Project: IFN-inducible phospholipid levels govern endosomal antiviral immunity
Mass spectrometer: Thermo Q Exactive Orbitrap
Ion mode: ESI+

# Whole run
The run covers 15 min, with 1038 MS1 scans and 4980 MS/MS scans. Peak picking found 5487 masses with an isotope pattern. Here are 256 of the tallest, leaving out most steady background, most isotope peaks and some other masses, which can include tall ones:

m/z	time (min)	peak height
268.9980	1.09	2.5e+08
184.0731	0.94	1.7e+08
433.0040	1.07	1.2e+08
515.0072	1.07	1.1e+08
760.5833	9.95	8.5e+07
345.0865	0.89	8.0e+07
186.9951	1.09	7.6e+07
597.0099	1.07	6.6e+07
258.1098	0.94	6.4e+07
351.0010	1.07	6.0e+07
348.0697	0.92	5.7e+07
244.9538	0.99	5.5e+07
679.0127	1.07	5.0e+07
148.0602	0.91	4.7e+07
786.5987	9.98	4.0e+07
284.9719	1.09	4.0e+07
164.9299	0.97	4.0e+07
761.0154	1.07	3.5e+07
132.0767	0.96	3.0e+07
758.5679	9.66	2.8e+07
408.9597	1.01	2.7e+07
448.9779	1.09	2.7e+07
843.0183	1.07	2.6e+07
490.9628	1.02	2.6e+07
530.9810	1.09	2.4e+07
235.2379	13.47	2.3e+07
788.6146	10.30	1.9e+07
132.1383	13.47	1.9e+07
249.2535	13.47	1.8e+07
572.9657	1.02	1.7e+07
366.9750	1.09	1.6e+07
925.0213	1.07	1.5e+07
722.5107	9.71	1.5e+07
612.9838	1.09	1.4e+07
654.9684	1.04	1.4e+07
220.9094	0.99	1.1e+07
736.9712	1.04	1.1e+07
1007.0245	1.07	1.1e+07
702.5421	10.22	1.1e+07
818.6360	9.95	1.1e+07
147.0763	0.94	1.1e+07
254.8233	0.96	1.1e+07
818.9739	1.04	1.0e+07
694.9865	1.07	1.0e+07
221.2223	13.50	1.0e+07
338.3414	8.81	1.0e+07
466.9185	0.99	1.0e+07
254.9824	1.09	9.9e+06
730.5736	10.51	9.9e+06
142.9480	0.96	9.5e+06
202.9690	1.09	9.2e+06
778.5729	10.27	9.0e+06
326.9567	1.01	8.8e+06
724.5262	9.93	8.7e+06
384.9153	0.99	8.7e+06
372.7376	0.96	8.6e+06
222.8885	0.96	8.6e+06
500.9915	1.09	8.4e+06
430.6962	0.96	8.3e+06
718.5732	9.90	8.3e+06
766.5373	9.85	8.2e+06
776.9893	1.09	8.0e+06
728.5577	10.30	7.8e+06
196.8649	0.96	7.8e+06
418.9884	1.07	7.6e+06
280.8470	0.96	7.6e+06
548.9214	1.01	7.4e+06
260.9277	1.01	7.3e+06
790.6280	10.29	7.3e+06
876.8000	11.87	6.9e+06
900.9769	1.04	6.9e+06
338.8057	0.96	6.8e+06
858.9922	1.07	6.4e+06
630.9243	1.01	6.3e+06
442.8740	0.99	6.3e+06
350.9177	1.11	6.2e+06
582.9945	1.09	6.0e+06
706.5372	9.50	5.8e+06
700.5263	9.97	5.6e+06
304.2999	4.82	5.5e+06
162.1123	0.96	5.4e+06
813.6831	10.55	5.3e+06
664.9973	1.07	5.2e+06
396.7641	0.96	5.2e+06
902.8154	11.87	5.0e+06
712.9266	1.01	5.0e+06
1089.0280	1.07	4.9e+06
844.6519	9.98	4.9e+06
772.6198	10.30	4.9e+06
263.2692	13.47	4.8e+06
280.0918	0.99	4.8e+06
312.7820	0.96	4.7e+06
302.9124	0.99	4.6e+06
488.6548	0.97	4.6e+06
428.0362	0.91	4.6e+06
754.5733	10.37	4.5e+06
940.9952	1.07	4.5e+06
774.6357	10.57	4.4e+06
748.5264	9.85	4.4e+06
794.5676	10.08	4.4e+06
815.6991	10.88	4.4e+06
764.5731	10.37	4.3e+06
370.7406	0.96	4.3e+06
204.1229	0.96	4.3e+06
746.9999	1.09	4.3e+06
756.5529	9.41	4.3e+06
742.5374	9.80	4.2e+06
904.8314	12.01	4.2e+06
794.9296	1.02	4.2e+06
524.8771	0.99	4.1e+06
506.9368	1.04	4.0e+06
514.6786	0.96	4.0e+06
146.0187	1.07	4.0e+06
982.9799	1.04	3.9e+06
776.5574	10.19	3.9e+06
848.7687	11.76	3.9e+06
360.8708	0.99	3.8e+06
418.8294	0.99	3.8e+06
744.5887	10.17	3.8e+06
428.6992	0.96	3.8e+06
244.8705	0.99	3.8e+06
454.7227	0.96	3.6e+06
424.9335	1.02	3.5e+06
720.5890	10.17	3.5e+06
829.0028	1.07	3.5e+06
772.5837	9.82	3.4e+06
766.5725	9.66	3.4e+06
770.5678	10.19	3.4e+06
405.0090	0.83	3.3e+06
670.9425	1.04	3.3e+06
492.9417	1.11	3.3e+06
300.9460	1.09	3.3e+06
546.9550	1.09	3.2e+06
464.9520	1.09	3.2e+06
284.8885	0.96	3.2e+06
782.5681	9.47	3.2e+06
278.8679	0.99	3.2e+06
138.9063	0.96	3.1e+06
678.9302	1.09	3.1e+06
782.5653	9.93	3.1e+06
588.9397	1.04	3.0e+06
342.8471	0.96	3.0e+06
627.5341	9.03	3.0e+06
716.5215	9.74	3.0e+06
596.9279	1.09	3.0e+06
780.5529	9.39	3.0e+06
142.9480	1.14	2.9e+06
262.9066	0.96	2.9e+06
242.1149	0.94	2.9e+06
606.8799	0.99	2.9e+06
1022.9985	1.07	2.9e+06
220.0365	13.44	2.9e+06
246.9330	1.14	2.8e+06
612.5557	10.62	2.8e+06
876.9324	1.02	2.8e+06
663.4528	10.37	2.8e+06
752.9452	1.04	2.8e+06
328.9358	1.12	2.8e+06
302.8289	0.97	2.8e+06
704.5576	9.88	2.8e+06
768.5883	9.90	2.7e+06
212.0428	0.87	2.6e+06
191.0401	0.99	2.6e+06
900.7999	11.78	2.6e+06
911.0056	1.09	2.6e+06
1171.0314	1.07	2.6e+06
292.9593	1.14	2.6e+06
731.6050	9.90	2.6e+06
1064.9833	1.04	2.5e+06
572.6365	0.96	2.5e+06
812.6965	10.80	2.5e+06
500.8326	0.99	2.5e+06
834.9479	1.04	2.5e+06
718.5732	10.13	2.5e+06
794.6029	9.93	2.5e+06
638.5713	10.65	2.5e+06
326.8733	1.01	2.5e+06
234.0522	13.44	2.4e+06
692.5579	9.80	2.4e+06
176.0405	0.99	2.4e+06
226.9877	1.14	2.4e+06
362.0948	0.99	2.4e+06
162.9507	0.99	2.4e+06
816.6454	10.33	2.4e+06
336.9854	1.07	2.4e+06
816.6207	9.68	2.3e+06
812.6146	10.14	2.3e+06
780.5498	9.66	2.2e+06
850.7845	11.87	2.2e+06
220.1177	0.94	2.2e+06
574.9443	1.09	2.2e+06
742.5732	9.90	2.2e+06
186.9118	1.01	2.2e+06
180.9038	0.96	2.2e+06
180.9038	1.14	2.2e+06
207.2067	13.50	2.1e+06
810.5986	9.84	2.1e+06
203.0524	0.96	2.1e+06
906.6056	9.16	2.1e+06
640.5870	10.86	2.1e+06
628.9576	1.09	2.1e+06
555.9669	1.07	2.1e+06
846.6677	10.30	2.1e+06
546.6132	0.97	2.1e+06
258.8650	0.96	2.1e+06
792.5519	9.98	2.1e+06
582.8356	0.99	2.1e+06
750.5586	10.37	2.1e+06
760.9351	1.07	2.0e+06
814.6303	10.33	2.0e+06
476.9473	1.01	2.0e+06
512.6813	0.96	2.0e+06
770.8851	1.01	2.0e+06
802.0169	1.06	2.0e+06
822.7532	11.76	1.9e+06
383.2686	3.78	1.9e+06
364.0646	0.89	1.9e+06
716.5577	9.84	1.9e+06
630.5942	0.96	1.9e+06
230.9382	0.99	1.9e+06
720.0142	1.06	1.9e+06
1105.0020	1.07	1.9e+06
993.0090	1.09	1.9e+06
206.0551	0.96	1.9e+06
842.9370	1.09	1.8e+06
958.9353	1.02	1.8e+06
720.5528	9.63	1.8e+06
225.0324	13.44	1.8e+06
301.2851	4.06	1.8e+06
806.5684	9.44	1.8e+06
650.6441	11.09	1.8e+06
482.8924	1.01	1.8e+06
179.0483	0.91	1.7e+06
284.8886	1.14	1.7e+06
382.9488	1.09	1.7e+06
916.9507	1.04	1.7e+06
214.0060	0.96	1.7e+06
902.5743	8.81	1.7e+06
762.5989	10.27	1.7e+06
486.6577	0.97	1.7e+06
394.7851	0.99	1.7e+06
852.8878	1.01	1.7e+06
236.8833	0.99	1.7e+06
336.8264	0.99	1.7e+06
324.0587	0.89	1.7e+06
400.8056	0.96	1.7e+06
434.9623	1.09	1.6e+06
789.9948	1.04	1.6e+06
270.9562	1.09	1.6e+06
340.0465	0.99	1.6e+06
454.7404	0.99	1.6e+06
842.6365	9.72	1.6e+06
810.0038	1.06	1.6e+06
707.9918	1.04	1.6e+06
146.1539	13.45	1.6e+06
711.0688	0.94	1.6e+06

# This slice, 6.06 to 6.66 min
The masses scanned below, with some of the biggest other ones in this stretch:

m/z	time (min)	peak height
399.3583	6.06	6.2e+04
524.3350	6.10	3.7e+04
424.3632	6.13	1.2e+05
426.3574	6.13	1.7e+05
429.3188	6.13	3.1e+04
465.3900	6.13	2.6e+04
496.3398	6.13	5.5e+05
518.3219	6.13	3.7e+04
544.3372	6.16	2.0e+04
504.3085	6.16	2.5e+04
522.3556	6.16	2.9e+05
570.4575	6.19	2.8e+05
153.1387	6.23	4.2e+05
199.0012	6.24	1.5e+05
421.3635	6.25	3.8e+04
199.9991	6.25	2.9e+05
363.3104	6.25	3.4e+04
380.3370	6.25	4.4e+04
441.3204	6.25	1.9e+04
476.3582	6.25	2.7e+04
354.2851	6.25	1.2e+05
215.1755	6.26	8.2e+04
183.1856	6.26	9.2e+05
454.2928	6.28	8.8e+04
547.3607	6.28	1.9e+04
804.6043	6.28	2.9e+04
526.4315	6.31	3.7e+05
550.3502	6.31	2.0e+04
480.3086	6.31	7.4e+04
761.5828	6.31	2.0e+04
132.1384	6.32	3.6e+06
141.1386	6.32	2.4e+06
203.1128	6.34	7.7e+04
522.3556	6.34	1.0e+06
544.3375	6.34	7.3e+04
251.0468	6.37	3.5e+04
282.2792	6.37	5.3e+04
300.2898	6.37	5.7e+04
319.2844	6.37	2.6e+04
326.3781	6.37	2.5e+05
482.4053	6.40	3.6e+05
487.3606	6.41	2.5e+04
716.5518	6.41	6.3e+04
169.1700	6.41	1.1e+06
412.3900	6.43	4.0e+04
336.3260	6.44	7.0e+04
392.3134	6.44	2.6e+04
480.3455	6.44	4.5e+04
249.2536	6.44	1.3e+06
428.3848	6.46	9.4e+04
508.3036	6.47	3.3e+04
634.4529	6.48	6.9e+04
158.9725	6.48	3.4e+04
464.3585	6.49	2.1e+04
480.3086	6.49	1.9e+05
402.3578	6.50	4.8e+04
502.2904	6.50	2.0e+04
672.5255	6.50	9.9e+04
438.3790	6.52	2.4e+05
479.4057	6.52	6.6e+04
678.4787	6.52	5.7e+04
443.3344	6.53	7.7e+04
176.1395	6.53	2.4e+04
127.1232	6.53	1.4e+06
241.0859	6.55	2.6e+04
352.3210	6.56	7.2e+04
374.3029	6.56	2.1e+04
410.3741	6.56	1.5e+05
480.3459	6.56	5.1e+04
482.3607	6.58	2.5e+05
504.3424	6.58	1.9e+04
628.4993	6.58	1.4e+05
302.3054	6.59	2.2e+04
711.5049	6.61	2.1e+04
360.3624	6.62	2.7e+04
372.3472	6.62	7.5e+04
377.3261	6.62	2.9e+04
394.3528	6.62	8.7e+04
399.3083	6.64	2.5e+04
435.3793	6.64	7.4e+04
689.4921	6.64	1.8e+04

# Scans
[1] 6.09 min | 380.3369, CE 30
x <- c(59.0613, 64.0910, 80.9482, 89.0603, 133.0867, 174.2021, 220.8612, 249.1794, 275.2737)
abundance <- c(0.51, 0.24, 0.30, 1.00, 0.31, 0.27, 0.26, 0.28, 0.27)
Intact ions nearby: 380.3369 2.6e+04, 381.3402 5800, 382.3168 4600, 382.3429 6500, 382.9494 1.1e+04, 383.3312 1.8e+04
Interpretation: Tentatively 3,6,9,12-Tetraoxatetracosan-1-ol, CCCCCCCCCCCCOCCOCCOCCOCCO or a related isomer (C20H42O5, [M+NH4]+). Much of the strong signal is not assigned to this ion.

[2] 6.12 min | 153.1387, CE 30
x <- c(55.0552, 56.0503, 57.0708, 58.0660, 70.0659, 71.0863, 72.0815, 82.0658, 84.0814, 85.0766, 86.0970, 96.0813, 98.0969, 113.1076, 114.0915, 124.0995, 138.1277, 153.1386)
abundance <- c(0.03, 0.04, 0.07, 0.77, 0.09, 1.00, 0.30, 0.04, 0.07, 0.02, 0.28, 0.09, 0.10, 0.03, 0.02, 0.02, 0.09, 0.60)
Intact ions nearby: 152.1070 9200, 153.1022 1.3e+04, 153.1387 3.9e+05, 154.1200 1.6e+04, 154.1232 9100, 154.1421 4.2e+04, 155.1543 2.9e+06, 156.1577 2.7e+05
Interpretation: Ion formula C9H17N2+; adduct and structure open.
Assigned peaks: 153.1386: precursor | 98.0969: C6H12N+ (loss of C3H5N) | 96.0813: C6H10N+ (loss of C3H7N) | 86.0970: C5H12N+ (loss of C4H5N) | 84.0814: C5H10N+ (loss of C4H7N) | 72.0815: C4H10N+ (loss of C5H7N) | 71.0863: C5H11+ (loss of C4H6N2) | 70.0659: C4H8N+ (loss of C5H9N) | 58.0660: C3H8N+ (loss of C6H9N) | 57.0708: C4H9+ (loss of C5H8N2)

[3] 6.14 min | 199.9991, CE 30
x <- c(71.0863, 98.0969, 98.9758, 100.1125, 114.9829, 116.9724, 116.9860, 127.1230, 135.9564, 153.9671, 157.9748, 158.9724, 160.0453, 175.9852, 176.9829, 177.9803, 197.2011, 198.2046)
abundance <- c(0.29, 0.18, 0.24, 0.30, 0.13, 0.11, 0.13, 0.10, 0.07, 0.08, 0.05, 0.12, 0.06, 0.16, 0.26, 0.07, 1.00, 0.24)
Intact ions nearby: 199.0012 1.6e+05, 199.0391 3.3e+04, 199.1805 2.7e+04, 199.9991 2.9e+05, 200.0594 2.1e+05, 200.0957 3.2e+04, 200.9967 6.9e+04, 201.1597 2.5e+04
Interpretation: No confident formula. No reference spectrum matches. The spectrum may be mixed.

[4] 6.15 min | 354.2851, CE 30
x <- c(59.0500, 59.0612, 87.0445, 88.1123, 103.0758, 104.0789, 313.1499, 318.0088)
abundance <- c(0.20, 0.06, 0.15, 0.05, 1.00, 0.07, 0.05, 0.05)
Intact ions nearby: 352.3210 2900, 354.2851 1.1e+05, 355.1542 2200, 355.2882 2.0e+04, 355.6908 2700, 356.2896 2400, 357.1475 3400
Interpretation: C17H40NO6+; most likely C17H36O6 as [M+NH4]+. No structure assigned. Likely class: Organooxygen compounds. A better scan would help confirm this.
Assigned peaks: 103.0758: C5H11O2+ | 87.0445: C4H7O2+ | 59.0500: C3H7O+
Structure candidates for C17H36O6 [M+NH4]+, most likely first: 0.38 CCCCOCCOCCOCOCCOCCOCCCC | 0.62 other

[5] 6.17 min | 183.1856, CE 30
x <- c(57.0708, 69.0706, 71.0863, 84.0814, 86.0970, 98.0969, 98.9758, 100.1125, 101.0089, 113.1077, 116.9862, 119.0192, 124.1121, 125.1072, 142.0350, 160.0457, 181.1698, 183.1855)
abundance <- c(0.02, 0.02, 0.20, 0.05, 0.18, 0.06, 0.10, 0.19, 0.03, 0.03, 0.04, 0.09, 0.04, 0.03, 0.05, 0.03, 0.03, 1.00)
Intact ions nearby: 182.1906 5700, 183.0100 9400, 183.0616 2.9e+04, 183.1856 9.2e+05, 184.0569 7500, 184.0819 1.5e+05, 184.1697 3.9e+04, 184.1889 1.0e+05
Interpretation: C11H23N2+; most likely C11H22N2 as [M+H]+. No structure assigned.
Assigned peaks: 183.1855: precursor | 125.1072: C7H13N2+ (loss of C4H10) | 124.1121: C8H14N+ (loss of C3H9N) | 113.1077: C6H13N2+ (loss of C5H10) | 100.1125: C6H14N+ (loss of C5H9N) | 98.0969: C6H12N+ (loss of C5H11N) | 86.0970: C5H12N+ (loss of C6H11N) | 84.0814: C5H10N+ (loss of C6H13N) | 71.0863: C5H11+ | 69.0706: C5H9+ | 57.0708: C4H9+

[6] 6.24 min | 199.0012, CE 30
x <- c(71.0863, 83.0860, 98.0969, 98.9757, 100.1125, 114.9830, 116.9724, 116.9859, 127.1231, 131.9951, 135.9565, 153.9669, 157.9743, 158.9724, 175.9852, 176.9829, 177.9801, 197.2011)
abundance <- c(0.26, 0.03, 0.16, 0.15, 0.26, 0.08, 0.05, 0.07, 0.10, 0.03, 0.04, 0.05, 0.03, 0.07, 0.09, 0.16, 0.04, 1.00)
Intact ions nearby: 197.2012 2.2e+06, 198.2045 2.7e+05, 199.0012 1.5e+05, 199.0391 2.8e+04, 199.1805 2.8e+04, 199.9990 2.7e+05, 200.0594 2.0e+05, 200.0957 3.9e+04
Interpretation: No confident formula. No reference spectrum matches. The spectrum may be mixed.

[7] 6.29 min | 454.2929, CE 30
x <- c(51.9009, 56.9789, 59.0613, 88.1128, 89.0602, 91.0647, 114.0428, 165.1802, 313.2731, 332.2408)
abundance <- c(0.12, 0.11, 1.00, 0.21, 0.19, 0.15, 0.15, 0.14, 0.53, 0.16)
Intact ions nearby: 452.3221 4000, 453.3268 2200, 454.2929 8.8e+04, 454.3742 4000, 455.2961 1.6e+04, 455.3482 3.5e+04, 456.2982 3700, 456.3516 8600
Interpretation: LPE 16:0, C21H44NO7P, [M+H]+; lysophosphatidylethanolamine by its class-specific fragments.
Assigned peaks: 89.0602: C4H9O2+ | 88.1128: C5H14N+

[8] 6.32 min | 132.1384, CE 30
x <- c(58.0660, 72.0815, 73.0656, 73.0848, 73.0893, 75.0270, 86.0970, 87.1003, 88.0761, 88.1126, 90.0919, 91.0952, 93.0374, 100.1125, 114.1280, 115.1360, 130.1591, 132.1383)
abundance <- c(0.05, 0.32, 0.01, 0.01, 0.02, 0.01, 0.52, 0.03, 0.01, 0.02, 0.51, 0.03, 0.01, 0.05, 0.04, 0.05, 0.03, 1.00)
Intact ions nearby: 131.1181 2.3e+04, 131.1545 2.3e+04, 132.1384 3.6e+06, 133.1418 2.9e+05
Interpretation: Ion formula C7H18NO+; adduct and structure open. Likely class: Organonitrogen compounds.
Assigned peaks: 132.1383: precursor | 114.1280: C7H16N+ (loss of H2O) | 100.1125: C6H14N+ (loss of CH4O) | 90.0919: C4H12NO+ (loss of C3H6) | 88.1126: C5H14N+ (loss of C2H4O) | 86.0970: C5H12N+ (loss of C2H6O) | 72.0815: C4H10N+ (loss of C3H8O) | 58.0660: C3H8N+ (loss of C4H10O)

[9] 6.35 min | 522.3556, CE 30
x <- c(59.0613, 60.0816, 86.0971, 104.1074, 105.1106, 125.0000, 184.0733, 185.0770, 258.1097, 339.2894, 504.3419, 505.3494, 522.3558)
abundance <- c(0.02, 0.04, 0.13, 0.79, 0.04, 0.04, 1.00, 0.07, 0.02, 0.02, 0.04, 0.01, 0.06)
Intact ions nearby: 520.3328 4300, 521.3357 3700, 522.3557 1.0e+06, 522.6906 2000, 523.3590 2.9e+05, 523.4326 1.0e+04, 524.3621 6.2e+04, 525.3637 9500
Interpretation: LPC 18:1, C26H52NO7P, [M+H]+; lysophosphatidylcholine by its class-specific fragments.
Assigned peaks: 522.3558: precursor | 184.0733: C5H15NO4P+ | 125.0000: C2H6O4P+ | 104.1074: C5H14NO+ | 86.0971: C5H12N+ | 60.0816: C3H10N+

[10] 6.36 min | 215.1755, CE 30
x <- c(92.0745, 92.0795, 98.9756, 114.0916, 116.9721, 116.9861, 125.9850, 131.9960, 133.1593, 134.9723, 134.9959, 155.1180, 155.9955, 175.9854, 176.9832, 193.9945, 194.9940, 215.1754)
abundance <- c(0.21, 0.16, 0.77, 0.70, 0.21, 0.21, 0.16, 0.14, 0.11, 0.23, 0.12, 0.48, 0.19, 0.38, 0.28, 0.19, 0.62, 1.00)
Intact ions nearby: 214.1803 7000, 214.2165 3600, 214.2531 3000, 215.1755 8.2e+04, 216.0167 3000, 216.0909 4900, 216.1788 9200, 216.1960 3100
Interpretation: Fragments with one fitting formula: 155.1180 C8H15N2O+, 114.0916 C6H12NO+. No confident formula. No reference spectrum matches.

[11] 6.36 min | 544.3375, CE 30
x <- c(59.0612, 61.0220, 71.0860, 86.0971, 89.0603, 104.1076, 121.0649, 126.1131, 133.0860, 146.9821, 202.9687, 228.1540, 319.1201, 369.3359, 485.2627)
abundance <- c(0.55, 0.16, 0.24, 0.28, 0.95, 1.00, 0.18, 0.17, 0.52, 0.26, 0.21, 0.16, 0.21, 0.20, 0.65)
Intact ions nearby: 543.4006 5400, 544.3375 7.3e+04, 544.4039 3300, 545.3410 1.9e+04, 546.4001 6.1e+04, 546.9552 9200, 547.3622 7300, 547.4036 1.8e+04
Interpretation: Comes out with scan 9, and together they fit one molecule, C26H52NO7P, as [M+H]+ there and [M+Na]+ here. A weak lead: LPC 18:1, C26H52NO7P, [M+Na]+.
Assigned peaks: 146.9821: C2H5NaO4P+ | 121.0649: C8H9O+ | 104.1076: C5H14NO+ | 86.0971: C5H12N+ | 71.0860: C5H11+

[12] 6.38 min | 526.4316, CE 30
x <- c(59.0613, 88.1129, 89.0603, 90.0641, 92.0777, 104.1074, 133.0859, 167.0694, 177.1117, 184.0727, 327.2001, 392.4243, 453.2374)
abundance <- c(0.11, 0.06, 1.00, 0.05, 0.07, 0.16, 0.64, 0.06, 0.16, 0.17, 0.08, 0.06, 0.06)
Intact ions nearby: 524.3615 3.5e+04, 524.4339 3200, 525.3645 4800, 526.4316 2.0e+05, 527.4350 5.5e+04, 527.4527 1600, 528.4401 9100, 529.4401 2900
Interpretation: Best ion formula, uncertain: C27H60NO8+. The call may need more than this one scan.
Structure candidates for C27H56O8 [M+NH4]+, most likely first: 0.11 CCCCCCCCCCCCCOCCOCCOCCOCCOCCOCCOCCO | 0.09 CC(C)CCCCCCCCCCOCCOCCOCCOCCOCCOCCOCCO | 0.80 other

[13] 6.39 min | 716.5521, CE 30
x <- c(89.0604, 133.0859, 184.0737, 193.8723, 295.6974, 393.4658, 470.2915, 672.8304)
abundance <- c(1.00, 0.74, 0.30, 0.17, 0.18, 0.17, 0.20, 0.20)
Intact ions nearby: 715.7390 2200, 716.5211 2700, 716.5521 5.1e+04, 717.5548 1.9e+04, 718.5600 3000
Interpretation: Tentatively CCCCCCCCCCCCCCOCCOCCOCCOCCOCCOCCOCCOCCOCCOCCOCCO or a related isomer (C36H74O12, [M+NH4]+). Likely class: Organooxygen compounds.
Assigned peaks: 133.0859: C6H13O3+ | 89.0604: C4H9O2+

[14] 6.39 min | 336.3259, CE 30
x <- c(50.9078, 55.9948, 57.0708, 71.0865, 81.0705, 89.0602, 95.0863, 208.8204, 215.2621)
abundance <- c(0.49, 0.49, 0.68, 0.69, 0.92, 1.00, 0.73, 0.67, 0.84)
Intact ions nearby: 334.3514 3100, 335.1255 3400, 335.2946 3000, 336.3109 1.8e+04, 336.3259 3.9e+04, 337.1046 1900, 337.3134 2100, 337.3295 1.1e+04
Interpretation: Best ion formula, uncertain: C22H42NO+. The call may need more than this one scan.

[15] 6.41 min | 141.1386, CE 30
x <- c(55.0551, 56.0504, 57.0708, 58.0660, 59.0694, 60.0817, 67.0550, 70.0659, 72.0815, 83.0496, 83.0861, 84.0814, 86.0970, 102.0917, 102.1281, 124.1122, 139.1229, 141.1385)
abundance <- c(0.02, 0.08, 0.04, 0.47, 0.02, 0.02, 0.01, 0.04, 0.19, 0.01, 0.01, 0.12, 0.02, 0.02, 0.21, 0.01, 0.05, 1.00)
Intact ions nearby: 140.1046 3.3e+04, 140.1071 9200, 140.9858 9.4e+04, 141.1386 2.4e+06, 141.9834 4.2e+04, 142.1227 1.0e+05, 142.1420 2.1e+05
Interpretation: C8H17N2+; most likely C8H16N2 as [M+H]+. No structure assigned.
Assigned peaks: 141.1385: precursor | 102.1281: C6H16N+ (loss of C2HN) | 86.0970: C5H12N+ (loss of C3H5N) | 84.0814: C5H10N+ (loss of C3H7N) | 72.0815: C4H10N+ (loss of C4H7N) | 70.0659: C4H8N+ (loss of C4H9N) | 60.0817: C3H10N+ (loss of C5H7N) | 58.0660: C3H8N+ (loss of C5H9N) | 57.0708: C4H9+ (loss of C4H8N2) | 56.0504: C3H6N+ (loss of C5H11N) | 55.0551: C4H7+ (loss of C4H10N2)

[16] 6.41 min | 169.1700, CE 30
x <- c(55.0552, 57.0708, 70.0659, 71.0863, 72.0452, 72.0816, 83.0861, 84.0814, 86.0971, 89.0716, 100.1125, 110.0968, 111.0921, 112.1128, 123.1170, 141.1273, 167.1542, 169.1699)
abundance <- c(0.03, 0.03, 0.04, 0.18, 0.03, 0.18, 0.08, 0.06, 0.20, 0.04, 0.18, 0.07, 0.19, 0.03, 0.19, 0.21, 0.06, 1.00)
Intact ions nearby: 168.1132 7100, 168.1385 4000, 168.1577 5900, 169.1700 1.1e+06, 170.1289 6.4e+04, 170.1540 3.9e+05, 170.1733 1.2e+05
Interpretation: Best ion formula, uncertain: C10H21N2+.
Assigned peaks: 169.1699: precursor | 123.1170: C9H15+ (loss of CH6N2) | 112.1128: C7H14N+ (loss of C3H7N) | 111.0921: C6H11N2+ (loss of C4H10) | 110.0968: C7H12N+ (loss of C3H9N) | 100.1125: C6H14N+ (loss of C4H7N) | 86.0971: C5H12N+ (loss of C5H9N) | 84.0814: C5H10N+ (loss of C5H11N) | 83.0861: C6H11+ (loss of C4H10N2) | 72.0816: C4H10N+ (loss of C6H11N) | 71.0863: C5H11+ (loss of C5H10N2) | 70.0659: C4H8N+ (loss of C6H13N) | 57.0708: C4H9+ | 55.0552: C4H7+

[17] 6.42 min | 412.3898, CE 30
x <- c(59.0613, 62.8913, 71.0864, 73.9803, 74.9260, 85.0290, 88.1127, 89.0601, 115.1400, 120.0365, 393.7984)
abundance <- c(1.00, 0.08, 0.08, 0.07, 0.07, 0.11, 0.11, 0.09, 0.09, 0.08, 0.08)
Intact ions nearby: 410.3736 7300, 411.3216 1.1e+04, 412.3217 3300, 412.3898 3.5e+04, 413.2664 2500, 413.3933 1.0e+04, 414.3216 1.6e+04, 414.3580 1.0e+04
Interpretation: Fragments with one fitting formula: 89.0601 C4H9O2+, 88.1127 C5H14N+, 85.0290 C4H5O2+. No confident formula. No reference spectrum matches.

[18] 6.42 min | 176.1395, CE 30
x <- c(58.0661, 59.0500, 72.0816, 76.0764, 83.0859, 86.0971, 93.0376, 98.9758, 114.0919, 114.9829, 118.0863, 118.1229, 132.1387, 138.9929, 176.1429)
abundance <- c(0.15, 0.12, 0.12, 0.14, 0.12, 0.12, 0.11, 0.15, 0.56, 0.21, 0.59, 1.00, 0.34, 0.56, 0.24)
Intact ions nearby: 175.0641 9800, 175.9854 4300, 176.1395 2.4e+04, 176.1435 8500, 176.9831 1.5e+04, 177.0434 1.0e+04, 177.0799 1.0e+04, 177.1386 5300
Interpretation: Fragments with one fitting formula: 132.1387 C7H18NO+, 118.1229 C6H16NO+, 118.0863 C5H12NO2+, 114.0919 C6H12NO+, 86.0971 C5H12N+, 83.0859 C6H11+, 76.0764 C3H10NO+, 72.0816 C4H10N+. No confident formula. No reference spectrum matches.

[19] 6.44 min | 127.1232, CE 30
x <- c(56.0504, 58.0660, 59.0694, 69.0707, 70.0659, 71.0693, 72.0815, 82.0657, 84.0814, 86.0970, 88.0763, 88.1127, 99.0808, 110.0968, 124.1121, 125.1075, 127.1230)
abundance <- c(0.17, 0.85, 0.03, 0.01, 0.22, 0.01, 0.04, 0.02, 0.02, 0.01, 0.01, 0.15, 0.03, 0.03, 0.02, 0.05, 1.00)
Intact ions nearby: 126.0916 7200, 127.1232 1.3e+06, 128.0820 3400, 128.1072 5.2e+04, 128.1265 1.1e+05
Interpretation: C7H15N2+; most likely C7H14N2 as [M+H]+. No structure assigned.
Assigned peaks: 127.1230: precursor | 88.1127: C5H14N+ (loss of C2HN) | 72.0815: C4H10N+ (loss of C3H5N) | 70.0659: C4H8N+ (loss of C3H7N) | 58.0660: C3H8N+ (loss of C4H7N) | 56.0504: C3H6N+ (loss of C4H9N)

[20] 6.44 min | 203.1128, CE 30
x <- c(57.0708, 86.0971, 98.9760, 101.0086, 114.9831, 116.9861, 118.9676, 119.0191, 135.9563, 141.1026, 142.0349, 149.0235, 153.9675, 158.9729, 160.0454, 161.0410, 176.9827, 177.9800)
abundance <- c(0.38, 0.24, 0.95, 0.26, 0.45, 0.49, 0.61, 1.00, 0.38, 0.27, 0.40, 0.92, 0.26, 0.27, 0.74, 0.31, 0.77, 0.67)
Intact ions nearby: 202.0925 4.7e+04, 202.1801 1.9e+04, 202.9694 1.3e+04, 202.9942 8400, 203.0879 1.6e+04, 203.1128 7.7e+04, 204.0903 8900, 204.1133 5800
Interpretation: No confident formula. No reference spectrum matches.

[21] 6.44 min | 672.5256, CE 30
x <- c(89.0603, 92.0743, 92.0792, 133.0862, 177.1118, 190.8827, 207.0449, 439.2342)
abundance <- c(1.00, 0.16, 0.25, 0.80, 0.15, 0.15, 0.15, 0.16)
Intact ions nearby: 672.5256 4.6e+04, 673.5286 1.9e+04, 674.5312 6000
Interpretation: Tentatively CCCCCCCCCCCCCCOCCOCCOCCOCCOCCOCCOCCOCCOCCOCCO or a related isomer (C34H70O11, [M+NH4]+). Likely class: Organooxygen compounds.
Assigned peaks: 177.1118: C8H17O4+ | 133.0862: C6H13O3+ | 89.0603: C4H9O2+

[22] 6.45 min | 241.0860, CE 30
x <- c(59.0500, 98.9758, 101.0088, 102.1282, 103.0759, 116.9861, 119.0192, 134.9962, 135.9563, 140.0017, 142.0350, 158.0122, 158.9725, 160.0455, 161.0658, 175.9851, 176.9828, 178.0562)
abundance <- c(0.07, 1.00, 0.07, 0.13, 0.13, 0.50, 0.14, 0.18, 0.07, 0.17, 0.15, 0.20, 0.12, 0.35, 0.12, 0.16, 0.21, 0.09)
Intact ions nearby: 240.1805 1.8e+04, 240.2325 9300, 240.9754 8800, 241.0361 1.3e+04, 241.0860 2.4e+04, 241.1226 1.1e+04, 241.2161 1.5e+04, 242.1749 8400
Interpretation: Fragments with one fitting formula: 103.0759 C5H11O2+, 102.1282 C6H16N+. No confident formula. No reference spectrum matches. The spectrum may be mixed.

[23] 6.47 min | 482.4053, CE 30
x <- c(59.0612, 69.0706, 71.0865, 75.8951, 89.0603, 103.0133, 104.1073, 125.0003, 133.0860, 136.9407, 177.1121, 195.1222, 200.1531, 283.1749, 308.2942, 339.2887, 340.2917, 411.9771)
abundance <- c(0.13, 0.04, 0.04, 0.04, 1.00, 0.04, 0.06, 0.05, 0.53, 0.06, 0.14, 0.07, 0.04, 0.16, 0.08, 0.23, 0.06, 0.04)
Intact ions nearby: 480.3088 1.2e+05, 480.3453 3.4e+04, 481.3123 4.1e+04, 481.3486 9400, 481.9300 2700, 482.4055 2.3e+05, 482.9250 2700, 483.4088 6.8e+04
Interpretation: C25H56NO7+; most likely C25H52O7 as [M+NH4]+. No structure assigned.
Assigned peaks: 71.0865: C5H11+ | 69.0706: C5H9+
Structure candidates for C25H52O7 [M+NH4]+, most likely first: 0.12 CCCCCCCCCCCCCOCCOCCOCCOCCOCCOCCO | 0.06 CCCCCCCCCCCC(C)OCCOCCOCCOCCOCCOCCO (in silico) | 0.04 CCCCCCCC(CCCCC)OCCOCCOCCOCCOCCOCCO | 0.78 other

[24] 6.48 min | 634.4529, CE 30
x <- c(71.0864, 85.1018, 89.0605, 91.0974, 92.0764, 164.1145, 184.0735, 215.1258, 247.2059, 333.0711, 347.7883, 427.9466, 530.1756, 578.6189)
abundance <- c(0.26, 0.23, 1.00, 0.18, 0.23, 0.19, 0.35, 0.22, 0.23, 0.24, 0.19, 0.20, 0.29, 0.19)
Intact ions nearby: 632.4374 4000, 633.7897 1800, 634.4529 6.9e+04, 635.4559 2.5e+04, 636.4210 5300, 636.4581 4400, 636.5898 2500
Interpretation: Fragments with one fitting formula: 89.0605 C4H9O2+, 85.1018 C6H13+. Possible markers: 89.0605 (polyethylene glycol unit). No confident formula. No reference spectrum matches.

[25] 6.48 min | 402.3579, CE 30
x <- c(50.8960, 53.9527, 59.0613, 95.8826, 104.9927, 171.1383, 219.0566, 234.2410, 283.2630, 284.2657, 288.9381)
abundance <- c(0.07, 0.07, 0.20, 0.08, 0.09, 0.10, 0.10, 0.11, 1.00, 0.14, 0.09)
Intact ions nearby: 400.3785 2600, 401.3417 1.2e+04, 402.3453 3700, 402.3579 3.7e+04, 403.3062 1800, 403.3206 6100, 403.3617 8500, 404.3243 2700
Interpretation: Best ion formula, uncertain: C23H48NO4+. A better scan would help confirm this.

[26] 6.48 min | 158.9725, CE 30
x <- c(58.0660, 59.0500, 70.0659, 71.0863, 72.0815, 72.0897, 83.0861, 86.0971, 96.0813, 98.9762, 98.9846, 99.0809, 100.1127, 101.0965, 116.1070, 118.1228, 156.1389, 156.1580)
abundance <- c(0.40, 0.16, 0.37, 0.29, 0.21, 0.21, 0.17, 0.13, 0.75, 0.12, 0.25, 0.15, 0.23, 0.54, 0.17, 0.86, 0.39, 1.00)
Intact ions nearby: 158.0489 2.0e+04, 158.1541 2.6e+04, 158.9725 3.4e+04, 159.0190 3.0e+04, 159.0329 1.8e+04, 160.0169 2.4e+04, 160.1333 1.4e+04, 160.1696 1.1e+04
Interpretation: No confident formula. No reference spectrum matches. The spectrum may be mixed.

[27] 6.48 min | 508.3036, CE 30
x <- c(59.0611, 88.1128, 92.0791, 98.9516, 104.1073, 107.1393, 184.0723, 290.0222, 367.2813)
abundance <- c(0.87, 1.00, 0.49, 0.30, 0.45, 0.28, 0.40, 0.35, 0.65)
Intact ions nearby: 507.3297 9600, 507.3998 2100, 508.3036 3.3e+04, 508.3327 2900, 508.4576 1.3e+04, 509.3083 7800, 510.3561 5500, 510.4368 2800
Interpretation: Best ion formula, uncertain: C24H47NO8P+. The call may need more than this one scan.

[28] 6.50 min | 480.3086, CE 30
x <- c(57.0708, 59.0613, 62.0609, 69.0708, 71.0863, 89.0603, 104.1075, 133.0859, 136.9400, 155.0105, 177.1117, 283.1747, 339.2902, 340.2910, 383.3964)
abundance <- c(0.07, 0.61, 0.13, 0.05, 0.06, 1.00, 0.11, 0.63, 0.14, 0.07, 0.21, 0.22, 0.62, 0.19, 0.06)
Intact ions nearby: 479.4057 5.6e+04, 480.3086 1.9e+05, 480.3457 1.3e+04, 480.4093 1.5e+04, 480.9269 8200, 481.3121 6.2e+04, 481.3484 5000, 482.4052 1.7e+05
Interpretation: LPE 18:1, C23H46NO7P, [M+H]+; lysophosphatidylethanolamine by its class-specific fragments. Double-bond position and branching are not determined.
Assigned peaks: 339.2902: C21H39O3+ | 155.0105: C3H8O5P+ | 133.0859: C6H13O3+ | 89.0603: C4H9O2+ | 71.0863: C5H11+ | 69.0708: C5H9+ | 62.0609: C2H8NO+ | 57.0708: C4H9+

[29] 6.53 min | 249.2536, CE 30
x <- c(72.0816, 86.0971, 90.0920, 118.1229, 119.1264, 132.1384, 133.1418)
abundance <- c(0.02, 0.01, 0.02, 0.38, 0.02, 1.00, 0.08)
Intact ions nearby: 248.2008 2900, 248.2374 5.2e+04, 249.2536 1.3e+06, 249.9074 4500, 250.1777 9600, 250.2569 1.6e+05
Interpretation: Fragments with one fitting formula: 132.1384 C7H18NO+, 118.1229 C6H16NO+. No confident formula. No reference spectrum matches.

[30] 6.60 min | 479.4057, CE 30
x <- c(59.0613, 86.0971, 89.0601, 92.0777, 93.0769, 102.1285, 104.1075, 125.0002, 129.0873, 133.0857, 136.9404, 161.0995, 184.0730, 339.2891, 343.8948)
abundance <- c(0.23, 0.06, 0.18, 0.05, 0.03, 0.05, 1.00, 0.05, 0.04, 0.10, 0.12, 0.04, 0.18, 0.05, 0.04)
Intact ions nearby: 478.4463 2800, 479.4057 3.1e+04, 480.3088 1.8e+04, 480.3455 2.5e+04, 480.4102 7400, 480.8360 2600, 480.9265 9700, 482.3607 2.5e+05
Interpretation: Best ion formula, uncertain: C25H55N2O6+. Another ion of the same compound would help confirm this.
Assigned peaks: 104.1075: C5H14NO+ | 102.1285: C6H16N+ | 86.0971: C5H12N+ | 59.0613: C2H7N2+

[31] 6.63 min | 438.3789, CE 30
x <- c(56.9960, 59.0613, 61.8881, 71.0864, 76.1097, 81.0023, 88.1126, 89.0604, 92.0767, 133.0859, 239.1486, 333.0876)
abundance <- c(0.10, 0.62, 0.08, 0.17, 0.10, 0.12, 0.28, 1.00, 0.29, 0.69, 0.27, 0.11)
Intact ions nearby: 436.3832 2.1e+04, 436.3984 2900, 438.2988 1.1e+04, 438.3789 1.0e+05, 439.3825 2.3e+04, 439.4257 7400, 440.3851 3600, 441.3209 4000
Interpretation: Best ion formula, uncertain: C23H52NO6+.
Assigned peaks: 71.0864: C5H11+

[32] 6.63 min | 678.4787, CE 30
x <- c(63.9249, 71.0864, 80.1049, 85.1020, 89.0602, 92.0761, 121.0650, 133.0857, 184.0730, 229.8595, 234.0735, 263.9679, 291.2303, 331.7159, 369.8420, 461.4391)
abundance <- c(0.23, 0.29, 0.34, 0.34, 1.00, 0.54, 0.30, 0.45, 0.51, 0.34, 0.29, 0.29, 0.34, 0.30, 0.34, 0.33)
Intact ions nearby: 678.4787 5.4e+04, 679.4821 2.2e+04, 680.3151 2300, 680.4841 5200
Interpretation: Fragments with one fitting formula: 121.0650 C8H9O+, 89.0602 C4H9O2+, 85.1020 C6H13+. Possible markers: 89.0602 (polyethylene glycol unit). No confident formula. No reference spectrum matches.

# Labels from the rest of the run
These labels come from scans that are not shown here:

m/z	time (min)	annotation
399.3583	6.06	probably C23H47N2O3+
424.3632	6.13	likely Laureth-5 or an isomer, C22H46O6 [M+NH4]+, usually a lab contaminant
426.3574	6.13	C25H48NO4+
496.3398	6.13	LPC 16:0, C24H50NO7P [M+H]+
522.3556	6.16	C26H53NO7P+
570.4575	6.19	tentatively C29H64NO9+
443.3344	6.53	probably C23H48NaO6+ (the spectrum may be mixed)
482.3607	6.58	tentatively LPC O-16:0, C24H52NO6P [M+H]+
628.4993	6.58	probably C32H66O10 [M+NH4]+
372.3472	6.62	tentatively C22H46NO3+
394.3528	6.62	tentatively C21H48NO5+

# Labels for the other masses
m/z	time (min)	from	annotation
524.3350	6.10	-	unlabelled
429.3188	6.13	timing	probably [M+Na]+ of the molecule that gives 424.3632 (likely Laureth-5 or an isomer), usually a lab contaminant
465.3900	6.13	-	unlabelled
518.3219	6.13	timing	probably [M+Na]+ of the molecule that gives 496.3398 (LPC 16:0)
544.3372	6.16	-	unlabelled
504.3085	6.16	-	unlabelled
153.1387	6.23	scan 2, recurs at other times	C9H17N2+ (perhaps background, or a peak's tail)
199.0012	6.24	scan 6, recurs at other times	unlabelled (perhaps background, or a peak's tail)
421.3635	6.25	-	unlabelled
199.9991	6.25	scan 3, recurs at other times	unlabelled (perhaps background, or a peak's tail)
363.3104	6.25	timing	probably [M+H]+ of the molecule that gives 380.3370 (tentatively 3,6,9,12-Tetraoxatetracosan-1-ol or an isomer), usually a lab contaminant
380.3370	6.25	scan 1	tentatively 3,6,9,12-Tetraoxatetracosan-1-ol or an isomer, C20H42O5 [M+NH4]+ (the spectrum may be mixed), usually a lab contaminant
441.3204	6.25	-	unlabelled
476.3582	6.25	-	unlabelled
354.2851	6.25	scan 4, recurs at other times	probably C17H36O6 [M+NH4]+ (perhaps background, or a peak's tail)
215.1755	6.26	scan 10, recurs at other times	unlabelled (perhaps background, or a peak's tail)
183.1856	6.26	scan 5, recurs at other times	probably C11H22N2 [M+H]+ (perhaps background, or a peak's tail)
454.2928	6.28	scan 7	LPE 16:0, C21H44NO7P [M+H]+
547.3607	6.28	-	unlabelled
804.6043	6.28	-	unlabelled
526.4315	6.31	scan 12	tentatively C27H60NO8+
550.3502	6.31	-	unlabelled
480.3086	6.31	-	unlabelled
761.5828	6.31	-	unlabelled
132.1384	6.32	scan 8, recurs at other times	C7H18NO+ (perhaps background, or a peak's tail)
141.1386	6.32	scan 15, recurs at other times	probably C8H16N2 [M+H]+ (perhaps background, or a peak's tail)
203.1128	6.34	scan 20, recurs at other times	unlabelled (perhaps background, or a peak's tail)
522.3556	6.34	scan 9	LPC 18:1, C26H52NO7P [M+H]+
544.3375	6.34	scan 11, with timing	probably [M+Na]+ of the molecule that gives 522.3556 (LPC 18:1)
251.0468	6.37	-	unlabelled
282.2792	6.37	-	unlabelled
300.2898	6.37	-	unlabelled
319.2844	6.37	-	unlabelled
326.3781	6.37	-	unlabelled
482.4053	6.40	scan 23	probably C25H52O7 [M+NH4]+
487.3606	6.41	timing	probably [M+Na]+ of the molecule that gives 482.4053 (C25H52O7)
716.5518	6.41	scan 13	tentatively CCCCCCCCCCCCCCOCCOCCOCCOCCOCCOCCOCCOCCOCCOCCOCCO or an isomer, C36H74O12 [M+NH4]+, usually a lab contaminant
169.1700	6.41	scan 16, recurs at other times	tentatively C10H21N2+ (perhaps background, or a peak's tail)
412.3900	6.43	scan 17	unlabelled
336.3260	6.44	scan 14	tentatively C22H42NO+
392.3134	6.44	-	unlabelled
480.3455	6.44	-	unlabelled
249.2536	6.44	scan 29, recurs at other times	unlabelled (perhaps background, or a peak's tail)
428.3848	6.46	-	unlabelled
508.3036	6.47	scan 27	tentatively C24H47NO8P+
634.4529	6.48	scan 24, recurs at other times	unlabelled (perhaps background, or a peak's tail)
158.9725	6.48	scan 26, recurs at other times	unlabelled (perhaps background, or a peak's tail)
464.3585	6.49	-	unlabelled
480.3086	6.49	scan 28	LPE 18:1, C23H46NO7P [M+H]+
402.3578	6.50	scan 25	tentatively C23H48NO4+
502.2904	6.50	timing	probably [M+Na]+ of the molecule that gives 480.3086 (LPE 18:1)
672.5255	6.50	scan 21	tentatively CCCCCCCCCCCCCCOCCOCCOCCOCCOCCOCCOCCOCCOCCOCCO or an isomer, C34H70O11 [M+NH4]+, usually a lab contaminant
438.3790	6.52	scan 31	tentatively C23H52NO6+
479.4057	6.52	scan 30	tentatively C25H55N2O6+
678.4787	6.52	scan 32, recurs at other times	unlabelled (perhaps background, or a peak's tail)
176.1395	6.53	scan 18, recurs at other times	unlabelled (perhaps background, or a peak's tail)
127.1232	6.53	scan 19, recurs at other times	probably C7H14N2 [M+H]+ (perhaps background, or a peak's tail)
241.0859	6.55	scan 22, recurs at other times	unlabelled (perhaps background, or a peak's tail)
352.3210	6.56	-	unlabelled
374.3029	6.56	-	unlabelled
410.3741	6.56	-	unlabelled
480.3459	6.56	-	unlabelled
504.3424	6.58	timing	probably [M+Na]+ of the molecule that gives 482.3607 (tentatively LPC O-16:0)
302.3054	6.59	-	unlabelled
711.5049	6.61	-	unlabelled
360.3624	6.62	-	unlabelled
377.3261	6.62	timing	probably [M+H]+ of the molecule that gives 394.3528 (tentatively C21H44O5)
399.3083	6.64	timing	probably [M+Na]+ of the molecule that gives 394.3528 (tentatively C21H44O5)
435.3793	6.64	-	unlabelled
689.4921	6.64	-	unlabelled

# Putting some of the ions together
- At 6.13 min, 2 masses probably come from one molecule, LPC 16:0 (C24H50NO7P): 496.3398 [M+H]+ and 518.3219 [M+Na]+.
- At 6.13 min, 2 masses probably come from one molecule, likely Laureth-5 or an isomer (C22H46O6), usually a lab contaminant: 424.3632 [M+NH4]+ and 429.3188 [M+Na]+.
- At 6.25 min, 2 masses probably come from one molecule, tentatively 3,6,9,12-Tetraoxatetracosan-1-ol or an isomer (C20H42O5), usually a lab contaminant: 380.3370 [M+NH4]+ and 363.3104 [M+H]+.
- At 6.34 min, 2 masses probably come from one molecule, LPC 18:1 (C26H52NO7P): 522.3556 [M+H]+ and 544.3375 [M+Na]+.
- At 6.40 min, 2 masses probably come from one molecule, C25H52O7: 482.4053 [M+NH4]+ and 487.3606 [M+Na]+.
- At 6.49 min, 2 masses probably come from one molecule, LPE 18:1 (C23H46NO7P): 480.3086 [M+H]+ and 502.2904 [M+Na]+.
- At 6.58 min, 2 masses probably come from one molecule, tentatively LPC O-16:0 (C24H52NO6P): 482.3607 [M+H]+ and 504.3424 [M+Na]+.
- At 6.62 min, 3 masses probably come from one molecule, C21H44O5: 394.3528 [M+NH4]+, 377.3261 [M+H]+ and 399.3083 [M+Na]+.